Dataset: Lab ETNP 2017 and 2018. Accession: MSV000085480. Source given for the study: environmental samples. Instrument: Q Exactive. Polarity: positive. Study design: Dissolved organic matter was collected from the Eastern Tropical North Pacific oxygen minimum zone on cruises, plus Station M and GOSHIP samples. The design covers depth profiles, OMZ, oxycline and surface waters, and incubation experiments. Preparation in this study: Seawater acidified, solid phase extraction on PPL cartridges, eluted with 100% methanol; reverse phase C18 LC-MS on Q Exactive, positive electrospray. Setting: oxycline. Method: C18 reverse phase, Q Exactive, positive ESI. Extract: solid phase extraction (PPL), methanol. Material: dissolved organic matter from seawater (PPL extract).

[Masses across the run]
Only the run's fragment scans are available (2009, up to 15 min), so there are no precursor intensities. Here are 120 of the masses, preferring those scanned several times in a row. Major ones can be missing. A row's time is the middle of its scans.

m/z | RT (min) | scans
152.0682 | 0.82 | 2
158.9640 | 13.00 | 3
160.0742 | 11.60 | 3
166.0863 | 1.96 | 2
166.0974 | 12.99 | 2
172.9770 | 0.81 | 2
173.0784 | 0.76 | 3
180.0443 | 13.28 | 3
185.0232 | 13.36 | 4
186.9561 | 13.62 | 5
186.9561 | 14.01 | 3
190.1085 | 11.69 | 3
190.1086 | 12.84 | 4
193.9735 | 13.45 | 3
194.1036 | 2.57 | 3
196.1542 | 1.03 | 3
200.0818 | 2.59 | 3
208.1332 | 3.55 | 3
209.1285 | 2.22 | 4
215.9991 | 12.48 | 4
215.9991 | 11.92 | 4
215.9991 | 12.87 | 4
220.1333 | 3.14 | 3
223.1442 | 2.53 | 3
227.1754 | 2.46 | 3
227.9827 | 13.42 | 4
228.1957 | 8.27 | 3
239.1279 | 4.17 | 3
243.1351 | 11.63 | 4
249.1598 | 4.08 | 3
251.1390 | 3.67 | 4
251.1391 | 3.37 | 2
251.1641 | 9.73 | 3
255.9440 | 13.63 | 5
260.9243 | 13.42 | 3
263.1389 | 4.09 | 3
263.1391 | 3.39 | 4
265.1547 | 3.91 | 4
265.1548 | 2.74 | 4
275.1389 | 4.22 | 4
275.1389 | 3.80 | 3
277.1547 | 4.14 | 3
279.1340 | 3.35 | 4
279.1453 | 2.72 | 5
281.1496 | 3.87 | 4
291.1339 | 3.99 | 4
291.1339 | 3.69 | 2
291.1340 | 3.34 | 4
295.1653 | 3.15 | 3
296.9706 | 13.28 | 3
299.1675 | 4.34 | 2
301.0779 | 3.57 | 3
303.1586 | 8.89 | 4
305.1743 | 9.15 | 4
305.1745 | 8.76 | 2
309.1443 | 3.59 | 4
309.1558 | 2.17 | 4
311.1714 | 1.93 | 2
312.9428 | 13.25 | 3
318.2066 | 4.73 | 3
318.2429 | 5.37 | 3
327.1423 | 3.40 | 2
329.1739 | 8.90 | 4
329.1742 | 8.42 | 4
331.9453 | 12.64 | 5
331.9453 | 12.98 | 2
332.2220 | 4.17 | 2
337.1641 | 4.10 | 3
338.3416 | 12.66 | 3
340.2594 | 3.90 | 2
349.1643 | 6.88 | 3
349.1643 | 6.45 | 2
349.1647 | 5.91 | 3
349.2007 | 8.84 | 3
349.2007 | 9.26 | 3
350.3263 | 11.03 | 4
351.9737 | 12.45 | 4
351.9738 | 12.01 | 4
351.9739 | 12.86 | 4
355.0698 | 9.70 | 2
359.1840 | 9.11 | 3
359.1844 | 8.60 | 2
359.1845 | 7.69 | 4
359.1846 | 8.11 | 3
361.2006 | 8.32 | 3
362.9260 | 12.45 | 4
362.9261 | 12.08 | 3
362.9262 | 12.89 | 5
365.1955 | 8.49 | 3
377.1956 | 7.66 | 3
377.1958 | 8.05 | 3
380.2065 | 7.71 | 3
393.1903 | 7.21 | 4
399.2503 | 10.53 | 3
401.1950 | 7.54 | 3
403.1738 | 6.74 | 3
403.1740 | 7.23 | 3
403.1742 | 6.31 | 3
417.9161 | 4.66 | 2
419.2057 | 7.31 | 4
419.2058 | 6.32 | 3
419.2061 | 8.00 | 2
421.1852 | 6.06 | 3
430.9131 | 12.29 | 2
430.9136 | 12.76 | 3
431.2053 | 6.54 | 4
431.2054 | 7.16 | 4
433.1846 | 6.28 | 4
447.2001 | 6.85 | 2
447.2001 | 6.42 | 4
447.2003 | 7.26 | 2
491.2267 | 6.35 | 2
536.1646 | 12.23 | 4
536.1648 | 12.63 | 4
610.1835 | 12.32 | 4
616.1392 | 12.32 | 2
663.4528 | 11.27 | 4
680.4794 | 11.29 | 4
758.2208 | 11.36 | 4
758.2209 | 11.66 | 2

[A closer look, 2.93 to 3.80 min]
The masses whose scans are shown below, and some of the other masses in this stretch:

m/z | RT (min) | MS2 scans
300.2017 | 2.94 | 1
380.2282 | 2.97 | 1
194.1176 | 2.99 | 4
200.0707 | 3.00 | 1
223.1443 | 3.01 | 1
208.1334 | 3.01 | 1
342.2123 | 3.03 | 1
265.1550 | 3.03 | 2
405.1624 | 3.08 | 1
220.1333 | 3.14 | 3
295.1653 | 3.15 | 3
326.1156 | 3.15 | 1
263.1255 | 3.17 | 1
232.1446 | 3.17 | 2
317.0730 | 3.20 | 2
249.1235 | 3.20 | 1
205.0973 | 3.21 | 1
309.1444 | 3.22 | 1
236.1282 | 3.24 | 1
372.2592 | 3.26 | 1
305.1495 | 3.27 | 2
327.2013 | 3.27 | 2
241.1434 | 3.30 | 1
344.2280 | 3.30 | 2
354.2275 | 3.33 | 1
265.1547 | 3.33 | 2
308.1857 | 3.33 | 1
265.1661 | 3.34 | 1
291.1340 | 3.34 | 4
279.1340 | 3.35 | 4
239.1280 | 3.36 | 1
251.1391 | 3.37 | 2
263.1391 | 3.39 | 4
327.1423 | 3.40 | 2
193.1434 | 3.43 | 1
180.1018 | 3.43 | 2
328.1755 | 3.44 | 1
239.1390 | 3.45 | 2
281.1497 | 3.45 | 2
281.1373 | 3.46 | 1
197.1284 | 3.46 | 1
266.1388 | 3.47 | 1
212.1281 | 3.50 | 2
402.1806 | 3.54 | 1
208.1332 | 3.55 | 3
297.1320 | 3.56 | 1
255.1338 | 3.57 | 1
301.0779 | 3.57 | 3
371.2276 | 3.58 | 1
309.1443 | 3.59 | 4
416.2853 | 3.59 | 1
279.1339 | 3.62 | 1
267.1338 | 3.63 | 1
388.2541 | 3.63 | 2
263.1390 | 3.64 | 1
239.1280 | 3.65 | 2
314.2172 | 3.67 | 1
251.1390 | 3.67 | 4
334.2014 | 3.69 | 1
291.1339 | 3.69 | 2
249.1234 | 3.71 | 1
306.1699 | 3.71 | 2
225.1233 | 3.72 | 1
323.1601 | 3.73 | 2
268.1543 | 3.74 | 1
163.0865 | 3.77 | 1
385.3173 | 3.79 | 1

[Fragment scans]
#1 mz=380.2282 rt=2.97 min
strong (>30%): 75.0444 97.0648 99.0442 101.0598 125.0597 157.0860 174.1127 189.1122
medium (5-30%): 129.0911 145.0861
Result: Tentative composition C17H34NO8+. This scan alone may not settle the call.
Assigned peaks: 189.1122 C9H17O4+; 174.1127 C8H16NO3+; 157.0860 C8H13O3+; 145.0861 C7H13O3+; 129.0911 C7H13O2+; 125.0597 C7H9O2+; 101.0598 C5H9O2+; 99.0442 C5H7O2+; 97.0648 C6H9O+; 75.0444 C3H7O2+

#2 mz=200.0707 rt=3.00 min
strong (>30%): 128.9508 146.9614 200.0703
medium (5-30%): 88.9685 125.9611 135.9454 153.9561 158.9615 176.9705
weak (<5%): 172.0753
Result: Tentative composition C12H10NO2+. The call may need more than this one scan. Some main peaks are unassigned, so the spectrum may be mixed.

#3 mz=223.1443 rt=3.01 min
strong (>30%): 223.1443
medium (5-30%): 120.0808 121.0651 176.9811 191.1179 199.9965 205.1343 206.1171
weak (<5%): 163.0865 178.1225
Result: Tentative composition C12H19N2O2+.
Assigned peaks: 223.1443 C12H19N2O2+ (precursor); 206.1171 C12H16NO2+ (NH3 lost); 205.1343 C12H17N2O+ (H2O lost); 191.1179 C11H15N2O+ (CH4O lost); 178.1225 C11H16NO+ (CH3NO lost); 163.0865 C9H11N2O+ (C3H8O lost); 121.0651 C8H9O+; 120.0808 C8H10N+

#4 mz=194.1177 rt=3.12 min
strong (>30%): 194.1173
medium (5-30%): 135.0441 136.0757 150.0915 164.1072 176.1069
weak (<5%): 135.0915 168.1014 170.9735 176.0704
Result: The ion is C11H16NO2+.
Assigned peaks: 194.1173 C11H16NO2+ (precursor); 176.1069 C11H14NO+ (H2O lost); 168.1014 C9H14NO2+ (C2H2 lost); 164.1072 C10H14NO+ (CH2O lost); 150.0915 C9H12NO+ (C2H4O lost); 136.0757 C8H10NO+ (C3H6O lost); 135.0441 C8H7O2+ (C3H9N lost)

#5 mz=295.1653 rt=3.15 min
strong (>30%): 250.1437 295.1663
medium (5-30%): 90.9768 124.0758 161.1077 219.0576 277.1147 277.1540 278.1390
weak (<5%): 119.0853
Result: The ion is C15H23N2O4+.
Assigned peaks: 295.1663 C15H23N2O4+ (precursor); 278.1390 C15H20NO4+ (NH3 lost); 277.1540 C15H21N2O3+ (H2O lost); 250.1437 C14H20NO3+ (CH3NO lost); 161.1077 C10H13N2+; 124.0758 C7H10NO+; 119.0853 C9H11+

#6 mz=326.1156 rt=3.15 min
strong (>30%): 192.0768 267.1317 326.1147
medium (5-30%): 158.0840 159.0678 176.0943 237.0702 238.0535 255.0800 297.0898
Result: Tentative composition C14H20N3O4S+. This scan alone may not settle the call.
Assigned peaks: 326.1147 C14H20N3O4S+ (precursor); 297.0898 C13H17N2O4S+ (CH3N lost); 255.0800 C11H15N2O3S+ (C3H5NO lost); 238.0535 C11H12NO3S+ (C3H8N2O lost); 237.0702 C11H13N2O2S+ (C3H7NO2 lost); 192.0768 C9H10N3O2+; 176.0943 C10H12N2O+•; 158.0840 C10H10N2+•

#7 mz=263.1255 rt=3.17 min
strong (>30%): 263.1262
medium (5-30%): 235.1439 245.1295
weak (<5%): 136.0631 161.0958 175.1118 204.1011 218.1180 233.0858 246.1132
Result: No confident match or formula.

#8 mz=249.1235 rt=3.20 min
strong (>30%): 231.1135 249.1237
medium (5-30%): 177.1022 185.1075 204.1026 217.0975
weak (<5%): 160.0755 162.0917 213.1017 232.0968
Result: The ion is C13H17N2O3+.
Assigned peaks: 249.1237 C13H17N2O3+ (precursor); 232.0968 C13H14NO3+ (NH3 lost); 231.1135 C13H15N2O2+ (H2O lost); 217.0975 C12H13N2O2+ (CH4O lost); 213.1017 C13H13N2O+ (2 H2O lost); 204.1026 C12H14NO2+ (CH3NO lost); 185.1075 C12H13N2+ (CH2O2 + H2O lost); 177.1022 C10H13N2O+ (C3H4O2 lost); 162.0917 C10H12NO+ (C3H5NO2 lost); 160.0755 C10H10NO+ (C3H7NO2 lost)

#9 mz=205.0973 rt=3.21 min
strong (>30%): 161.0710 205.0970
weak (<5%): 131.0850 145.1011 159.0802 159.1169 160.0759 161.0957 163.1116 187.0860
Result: The ion is C11H13N2O2+.
Assigned peaks: 205.0970 C11H13N2O2+ (precursor); 187.0860 C11H11N2O+ (H2O lost); 161.0710 C9H9N2O+ (C2H4O lost); 160.0759 C10H10NO+ (CH3NO lost)

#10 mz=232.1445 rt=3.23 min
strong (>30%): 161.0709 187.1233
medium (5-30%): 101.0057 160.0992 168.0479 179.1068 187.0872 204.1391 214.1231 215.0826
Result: Tentative composition C13H18N3O+. The call may need more than this one scan.
Assigned peaks: 187.1233 C12H15N2+ (CH3NO lost); 187.0872 C11H11N2O+ (C2H7N lost); 161.0709 C9H9N2O+ (C4H9N lost); 160.0992 C10H12N2+•

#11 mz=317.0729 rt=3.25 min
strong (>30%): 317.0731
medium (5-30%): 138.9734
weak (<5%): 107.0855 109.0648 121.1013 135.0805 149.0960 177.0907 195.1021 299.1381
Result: Fragments with one fitting formula: 135.0805 C9H11O+, 109.0648 C7H9O+, 107.0855 C8H11+.

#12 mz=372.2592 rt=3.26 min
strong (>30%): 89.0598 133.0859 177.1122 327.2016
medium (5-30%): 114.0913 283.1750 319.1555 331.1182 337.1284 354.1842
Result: Likely formula C16H34O8 ([M+NH4]+, ion C16H38NO8+). Likely class: Organooxygen compounds.
Assigned peaks: 327.2016 C14H31O8+ (C2H7N lost); 283.1750 C12H27O7+ (C4H11NO lost); 177.1122 C8H17O4+; 133.0859 C6H13O3+; 89.0598 C4H9O2+
Structure candidates for C16H34O8 [M+NH4]+, most likely first: CCOCCOCCOCCOCCOCCOCCOCCO (20%); something else (80%)

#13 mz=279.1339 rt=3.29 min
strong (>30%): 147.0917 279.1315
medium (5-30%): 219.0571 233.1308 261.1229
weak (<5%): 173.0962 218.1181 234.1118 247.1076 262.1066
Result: Likely formula C14H18N2O4 ([M+H]+, ion C14H19N2O4+). Likely class: Nucleoside and nucleotide analogues.
Assigned peaks: 279.1315 C14H19N2O4+ (precursor); 261.1229 C14H17N2O3+ (H2O lost); 147.0917 C9H11N2+
Structure candidates for C14H18N2O4 [M+H]+, most likely first: alpha-ribazole, Cc1cc2ncn(C3OC(CO)C(O)C3O)c2cc1C (51%); something else (49%)

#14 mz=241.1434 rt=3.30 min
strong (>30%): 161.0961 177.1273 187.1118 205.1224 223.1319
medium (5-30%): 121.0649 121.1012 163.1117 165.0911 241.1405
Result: Likely formula C13H20O4 ([M+H]+, ion C13H21O4+).
Assigned peaks: 223.1319 C13H19O3+ (H2O lost); 205.1224 C13H17O2+ (2 H2O lost); 187.1118 C13H15O+ (3 H2O lost); 177.1273 C12H17O+ (CH2O2 + H2O lost); 165.0911 C10H13O2+ (C3H8O2 lost); 163.1117 C11H15O+ (C2H6O3 lost); 161.0961 C11H13O+; 121.1012 C9H13+; 121.0649 C8H9O+

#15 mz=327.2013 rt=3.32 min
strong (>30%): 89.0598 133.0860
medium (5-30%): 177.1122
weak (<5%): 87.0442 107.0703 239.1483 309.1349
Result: The ion is C14H31O8+. Likely class: Organooxygen compounds.
Assigned peaks: 177.1122 C8H17O4+; 133.0860 C6H13O3+; 89.0598 C4H9O2+

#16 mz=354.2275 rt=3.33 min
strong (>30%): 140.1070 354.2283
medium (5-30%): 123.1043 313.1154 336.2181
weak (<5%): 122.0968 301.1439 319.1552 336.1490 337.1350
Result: The ion is C19H32NO5+.
Assigned peaks: 354.2283 C19H32NO5+ (precursor); 336.2181 C19H30NO4+ (H2O lost); 140.1070 C8H14NO+; 122.0968 C8H12N+

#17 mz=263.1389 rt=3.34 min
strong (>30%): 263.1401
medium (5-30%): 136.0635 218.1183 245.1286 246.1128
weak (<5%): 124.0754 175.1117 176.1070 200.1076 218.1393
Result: The ion is C14H19N2O3+.
Assigned peaks: 263.1401 C14H19N2O3+ (precursor); 246.1128 C14H16NO3+ (NH3 lost); 245.1286 C14H17N2O2+ (H2O lost); 218.1183 C13H16NO2+ (CH3NO lost); 200.1076 C13H14NO+ (CH5NO2 lost); 176.1070 C11H14NO+ (C3H5NO2 lost); 175.1117 C12H15O+ (C2H4N2O2 lost); 136.0635 C7H8N2O+•; 124.0754 C7H10NO+

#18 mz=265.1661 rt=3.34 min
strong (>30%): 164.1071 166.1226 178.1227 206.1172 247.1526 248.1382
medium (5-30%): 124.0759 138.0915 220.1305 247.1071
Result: Tentative formulas, best first: C13H21N4O2+ 0.90. If right, neutral C13H20N4O2, [M+H]+. If C13H21N4O2+: assigned ions: 206.1172 C12H16NO2+, 178.1227 C11H16NO+, 166.1226 C10H16NO+, 164.1071 C10H14NO+, 138.0915 C8H12NO+, 124.0759 C7H10NO+.

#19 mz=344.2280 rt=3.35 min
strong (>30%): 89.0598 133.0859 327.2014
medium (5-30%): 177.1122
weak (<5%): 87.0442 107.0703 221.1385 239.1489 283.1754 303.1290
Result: C14H30O8, seen as [M+NH4]+; assigned to heptaethylene glycol, OCCOCCOCCOCCOCCOCCOCCO.
Assigned peaks: 327.2014 C14H31O8+ (NH3 lost); 239.1489 C10H23O6+ (piece *OCCOCCOCCOCCOCCO); 177.1122 C8H17O4+ (piece *CCOCCOCCOCCO); 133.0859 C6H13O3+ (piece *CCOCCOCCO); 89.0598 C4H9O2+ (piece *CCOCCO)
Structure candidates for C14H30O8 [M+NH4]+, most likely first: heptaethylene glycol, OCCOCCOCCOCCOCCOCCOCCO (96%); something else (4%)

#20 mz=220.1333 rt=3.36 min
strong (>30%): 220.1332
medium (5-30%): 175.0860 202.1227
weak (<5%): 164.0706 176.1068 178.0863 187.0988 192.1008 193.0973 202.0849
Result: The ion is C13H18NO2+.
Assigned peaks: 220.1332 C13H18NO2+ (precursor); 202.1227 C13H16NO+ (H2O lost); 178.0863 C10H12NO2+ (C3H6 lost); 176.1068 C11H14NO+ (C2H4O lost); 164.0706 C9H10NO2+ (C4H8 lost)

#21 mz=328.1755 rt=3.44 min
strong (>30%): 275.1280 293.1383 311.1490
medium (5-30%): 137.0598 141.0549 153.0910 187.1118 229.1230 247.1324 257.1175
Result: Likely formula C16H22O6 ([M+NH4]+, ion C16H26NO6+).
Assigned peaks: 311.1490 C16H23O6+ (NH3 lost); 293.1383 C16H21O5+ (H2O + NH3 lost); 275.1280 C16H19O4+ (2 H2O + NH3 lost); 257.1175 C16H17O3+; 247.1324 C15H19O3+; 229.1230 C15H17O2+; 187.1118 C13H15O+; 153.0910 C9H13O2+; 141.0549 C7H9O3+; 137.0598 C8H9O2+

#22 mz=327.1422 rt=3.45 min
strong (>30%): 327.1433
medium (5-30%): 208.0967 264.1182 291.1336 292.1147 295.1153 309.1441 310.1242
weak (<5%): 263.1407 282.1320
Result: Losses from the precursor: CH4O to 295.1153.

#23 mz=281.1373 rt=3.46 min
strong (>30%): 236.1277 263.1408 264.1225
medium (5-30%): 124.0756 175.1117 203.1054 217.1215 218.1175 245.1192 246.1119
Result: Losses from the precursor: CH2O2 + H2O to 217.1215. Fragments with one fitting formula: 124.0756 C7H10NO+.

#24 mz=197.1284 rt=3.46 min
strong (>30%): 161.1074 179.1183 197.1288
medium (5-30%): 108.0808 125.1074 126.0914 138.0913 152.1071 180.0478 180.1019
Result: Likely formula C10H16N2O2 ([M+H]+, ion C10H17N2O2+).
Assigned peaks: 197.1288 C10H17N2O2+ (precursor); 180.1019 C10H14NO2+ (NH3 lost); 179.1183 C10H15N2O+ (H2O lost); 161.1074 C10H13N2+ (2 H2O lost); 152.1071 C9H14NO+ (CH3NO lost); 138.0913 C8H12NO+ (C2H5NO lost); 126.0914 C7H12NO+ (C3H5NO lost); 125.1074 C7H13N2+ (C3H4O2 lost); 108.0808 C7H10N+ (C3H7NO2 lost)

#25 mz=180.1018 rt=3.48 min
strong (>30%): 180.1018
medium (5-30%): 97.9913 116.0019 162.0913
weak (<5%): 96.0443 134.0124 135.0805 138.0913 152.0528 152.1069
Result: Elutes with scan 24, and the two masses fit one molecule, C10H16N2O2, as [M+H]+ there and [M+H-NH3]+ here. So this ion is probably C10H14NO2+.

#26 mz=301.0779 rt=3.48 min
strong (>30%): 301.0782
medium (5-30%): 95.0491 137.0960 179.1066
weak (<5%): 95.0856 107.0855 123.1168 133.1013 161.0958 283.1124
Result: Fragments with one fitting formula: 137.0960 C9H13O+, 107.0855 C8H11+, 95.0856 C7H11+, 95.0491 C6H7O+.

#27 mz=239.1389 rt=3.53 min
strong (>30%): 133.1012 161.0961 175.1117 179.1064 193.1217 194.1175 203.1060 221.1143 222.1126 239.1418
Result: Losses from the precursor: NH3 to 222.1126, CH3NO to 194.1175. Fragments with one fitting formula: 133.1012 C10H13+.

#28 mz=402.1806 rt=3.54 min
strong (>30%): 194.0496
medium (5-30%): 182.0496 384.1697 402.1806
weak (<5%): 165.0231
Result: Losses from the precursor: H2O to 384.1697.

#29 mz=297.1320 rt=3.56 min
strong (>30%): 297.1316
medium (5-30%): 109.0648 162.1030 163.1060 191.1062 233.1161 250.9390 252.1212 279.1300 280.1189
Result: Tentative composition C14H18N4NaO2+.
Assigned peaks: 297.1316 C14H18N4NaO2+ (precursor); 233.1161 C12H15N3O2+•; 191.1062 C12H15O2+; 162.1030 C9H12N3+; 109.0648 C7H9O+

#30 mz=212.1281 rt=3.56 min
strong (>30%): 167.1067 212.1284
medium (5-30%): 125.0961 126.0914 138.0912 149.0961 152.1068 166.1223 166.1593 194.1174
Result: The ion is C11H18NO3+.
Assigned peaks: 212.1284 C11H18NO3+ (precursor); 194.1174 C11H16NO2+ (H2O lost); 167.1067 C10H15O2+ (CH3NO lost); 166.1223 C10H16NO+ (CH2O2 lost); 152.1068 C9H14NO+ (C2H4O2 lost); 149.0961 C10H13O+ (CH5NO2 lost); 138.0912 C8H12NO+ (C3H6O2 lost); 126.0914 C7H12NO+ (C4H6O2 lost); 125.0961 C8H13O+ (C3H5NO2 lost)

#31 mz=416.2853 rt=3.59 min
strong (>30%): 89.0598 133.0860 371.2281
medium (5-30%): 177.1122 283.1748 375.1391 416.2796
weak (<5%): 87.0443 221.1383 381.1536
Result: Likely formula C18H38O9 ([M+NH4]+, ion C18H42NO9+).
Assigned peaks: 371.2281 C16H35O9+ (C2H7N lost); 283.1748 C12H27O7+; 177.1122 C8H17O4+; 133.0860 C6H13O3+; 89.0598 C4H9O2+; 87.0443 C4H7O2+
Structure candidates for C18H38O9 [M+NH4]+, most likely first: 3,6,9,12,15,18,21,24-octaoxahexacosan-1-ol, CCOCCOCCOCCOCCOCCOCCOCCOCCO (41%); something else (59%)

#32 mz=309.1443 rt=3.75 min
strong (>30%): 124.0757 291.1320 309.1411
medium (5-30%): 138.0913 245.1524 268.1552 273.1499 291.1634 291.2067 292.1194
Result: Fragments with one fitting formula: 138.0913 C8H12NO+, 124.0757 C7H10NO+.

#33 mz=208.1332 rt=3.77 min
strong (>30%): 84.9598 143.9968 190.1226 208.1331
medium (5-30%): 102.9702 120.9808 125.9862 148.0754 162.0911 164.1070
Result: Tentative composition C12H18NO2+. The call may need more than this one scan.

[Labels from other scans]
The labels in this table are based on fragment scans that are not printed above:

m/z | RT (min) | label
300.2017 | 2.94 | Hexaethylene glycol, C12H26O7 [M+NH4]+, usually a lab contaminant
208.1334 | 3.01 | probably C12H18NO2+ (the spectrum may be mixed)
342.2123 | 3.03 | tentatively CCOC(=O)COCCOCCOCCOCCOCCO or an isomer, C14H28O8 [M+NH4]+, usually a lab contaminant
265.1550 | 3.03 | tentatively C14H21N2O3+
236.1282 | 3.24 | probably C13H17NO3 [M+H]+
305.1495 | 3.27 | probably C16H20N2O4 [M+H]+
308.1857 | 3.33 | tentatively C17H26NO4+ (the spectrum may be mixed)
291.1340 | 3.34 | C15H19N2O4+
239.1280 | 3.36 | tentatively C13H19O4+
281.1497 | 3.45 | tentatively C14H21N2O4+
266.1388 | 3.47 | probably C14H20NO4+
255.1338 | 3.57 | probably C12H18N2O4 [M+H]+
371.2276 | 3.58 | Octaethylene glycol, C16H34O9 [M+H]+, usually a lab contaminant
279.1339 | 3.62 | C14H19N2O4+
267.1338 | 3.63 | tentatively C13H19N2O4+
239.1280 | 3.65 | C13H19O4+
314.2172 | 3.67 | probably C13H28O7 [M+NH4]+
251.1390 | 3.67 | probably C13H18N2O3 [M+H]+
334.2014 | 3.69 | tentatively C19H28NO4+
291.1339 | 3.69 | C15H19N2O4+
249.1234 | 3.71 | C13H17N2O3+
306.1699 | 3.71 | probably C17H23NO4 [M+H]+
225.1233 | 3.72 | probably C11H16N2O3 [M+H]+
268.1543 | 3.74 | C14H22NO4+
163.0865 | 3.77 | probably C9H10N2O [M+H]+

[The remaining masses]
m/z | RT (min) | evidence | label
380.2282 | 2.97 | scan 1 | tentatively C17H34NO8+
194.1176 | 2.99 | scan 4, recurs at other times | C11H16NO2+ (perhaps background, or a peak's tail)
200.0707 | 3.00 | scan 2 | tentatively C12H10NO2+ (the spectrum may be mixed)
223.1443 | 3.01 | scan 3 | tentatively C12H19N2O2+
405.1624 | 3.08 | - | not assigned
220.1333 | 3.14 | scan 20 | C13H18NO2+
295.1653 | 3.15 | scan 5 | C15H23N2O4+
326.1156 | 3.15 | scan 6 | tentatively C14H20N3O4S+
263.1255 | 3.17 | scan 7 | not assigned
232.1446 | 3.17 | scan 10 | tentatively C13H18N3O+
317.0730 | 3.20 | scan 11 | not assigned
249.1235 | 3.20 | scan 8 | C13H17N2O3+
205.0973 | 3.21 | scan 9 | C11H13N2O2+
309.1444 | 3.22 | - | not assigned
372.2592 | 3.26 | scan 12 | probably C16H34O8 [M+NH4]+
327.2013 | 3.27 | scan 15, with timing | probably [M+H]+ of the molecule that gives 344.2280 (heptaethylene glycol), usually a lab contaminant
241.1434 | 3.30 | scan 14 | probably C13H20O4 [M+H]+
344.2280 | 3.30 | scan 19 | heptaethylene glycol, C14H30O8 [M+NH4]+, usually a lab contaminant
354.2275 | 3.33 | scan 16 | C19H32NO5+
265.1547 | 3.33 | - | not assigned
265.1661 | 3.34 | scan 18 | not assigned
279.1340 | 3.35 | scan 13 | probably C14H18N2O4 [M+H]+
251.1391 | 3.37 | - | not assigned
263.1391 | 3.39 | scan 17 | C14H19N2O3+
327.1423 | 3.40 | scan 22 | not assigned
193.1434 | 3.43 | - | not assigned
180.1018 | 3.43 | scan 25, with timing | probably [M+H-NH3]+ of the molecule that gives 197.1284 (C10H16N2O2)
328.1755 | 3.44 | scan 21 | probably C16H22O6 [M+NH4]+
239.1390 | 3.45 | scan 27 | not assigned
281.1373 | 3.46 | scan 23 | not assigned
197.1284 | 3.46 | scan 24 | probably C10H16N2O2 [M+H]+
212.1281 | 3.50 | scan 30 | C11H18NO3+
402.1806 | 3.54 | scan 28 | not assigned
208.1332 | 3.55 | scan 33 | tentatively C12H18NO2+
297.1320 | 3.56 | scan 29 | tentatively C14H18N4NaO2+
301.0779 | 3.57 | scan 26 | not assigned
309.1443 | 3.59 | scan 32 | not assigned
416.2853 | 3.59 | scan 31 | probably C18H38O9 [M+NH4]+
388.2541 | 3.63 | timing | probably [M+NH4]+ of the molecule that gives 371.2276 (Octaethylene glycol), usually a lab contaminant
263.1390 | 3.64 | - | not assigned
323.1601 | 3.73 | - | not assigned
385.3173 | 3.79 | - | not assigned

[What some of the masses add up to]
- At 3.30 min, 2 masses probably come from one molecule, heptaethylene glycol (C14H30O8), usually a lab contaminant: 344.2280 [M+NH4]+ and 327.2013 [M+H]+.
- At 3.46 min, 2 masses probably come from one molecule, C10H16N2O2: 197.1284 [M+H]+ and 180.1018 [M+H-NH3]+.
- At 3.58 min, 2 masses probably come from one molecule, Octaethylene glycol (C16H34O9), usually a lab contaminant: 371.2276 [M+H]+ and 388.2541 [M+NH4]+.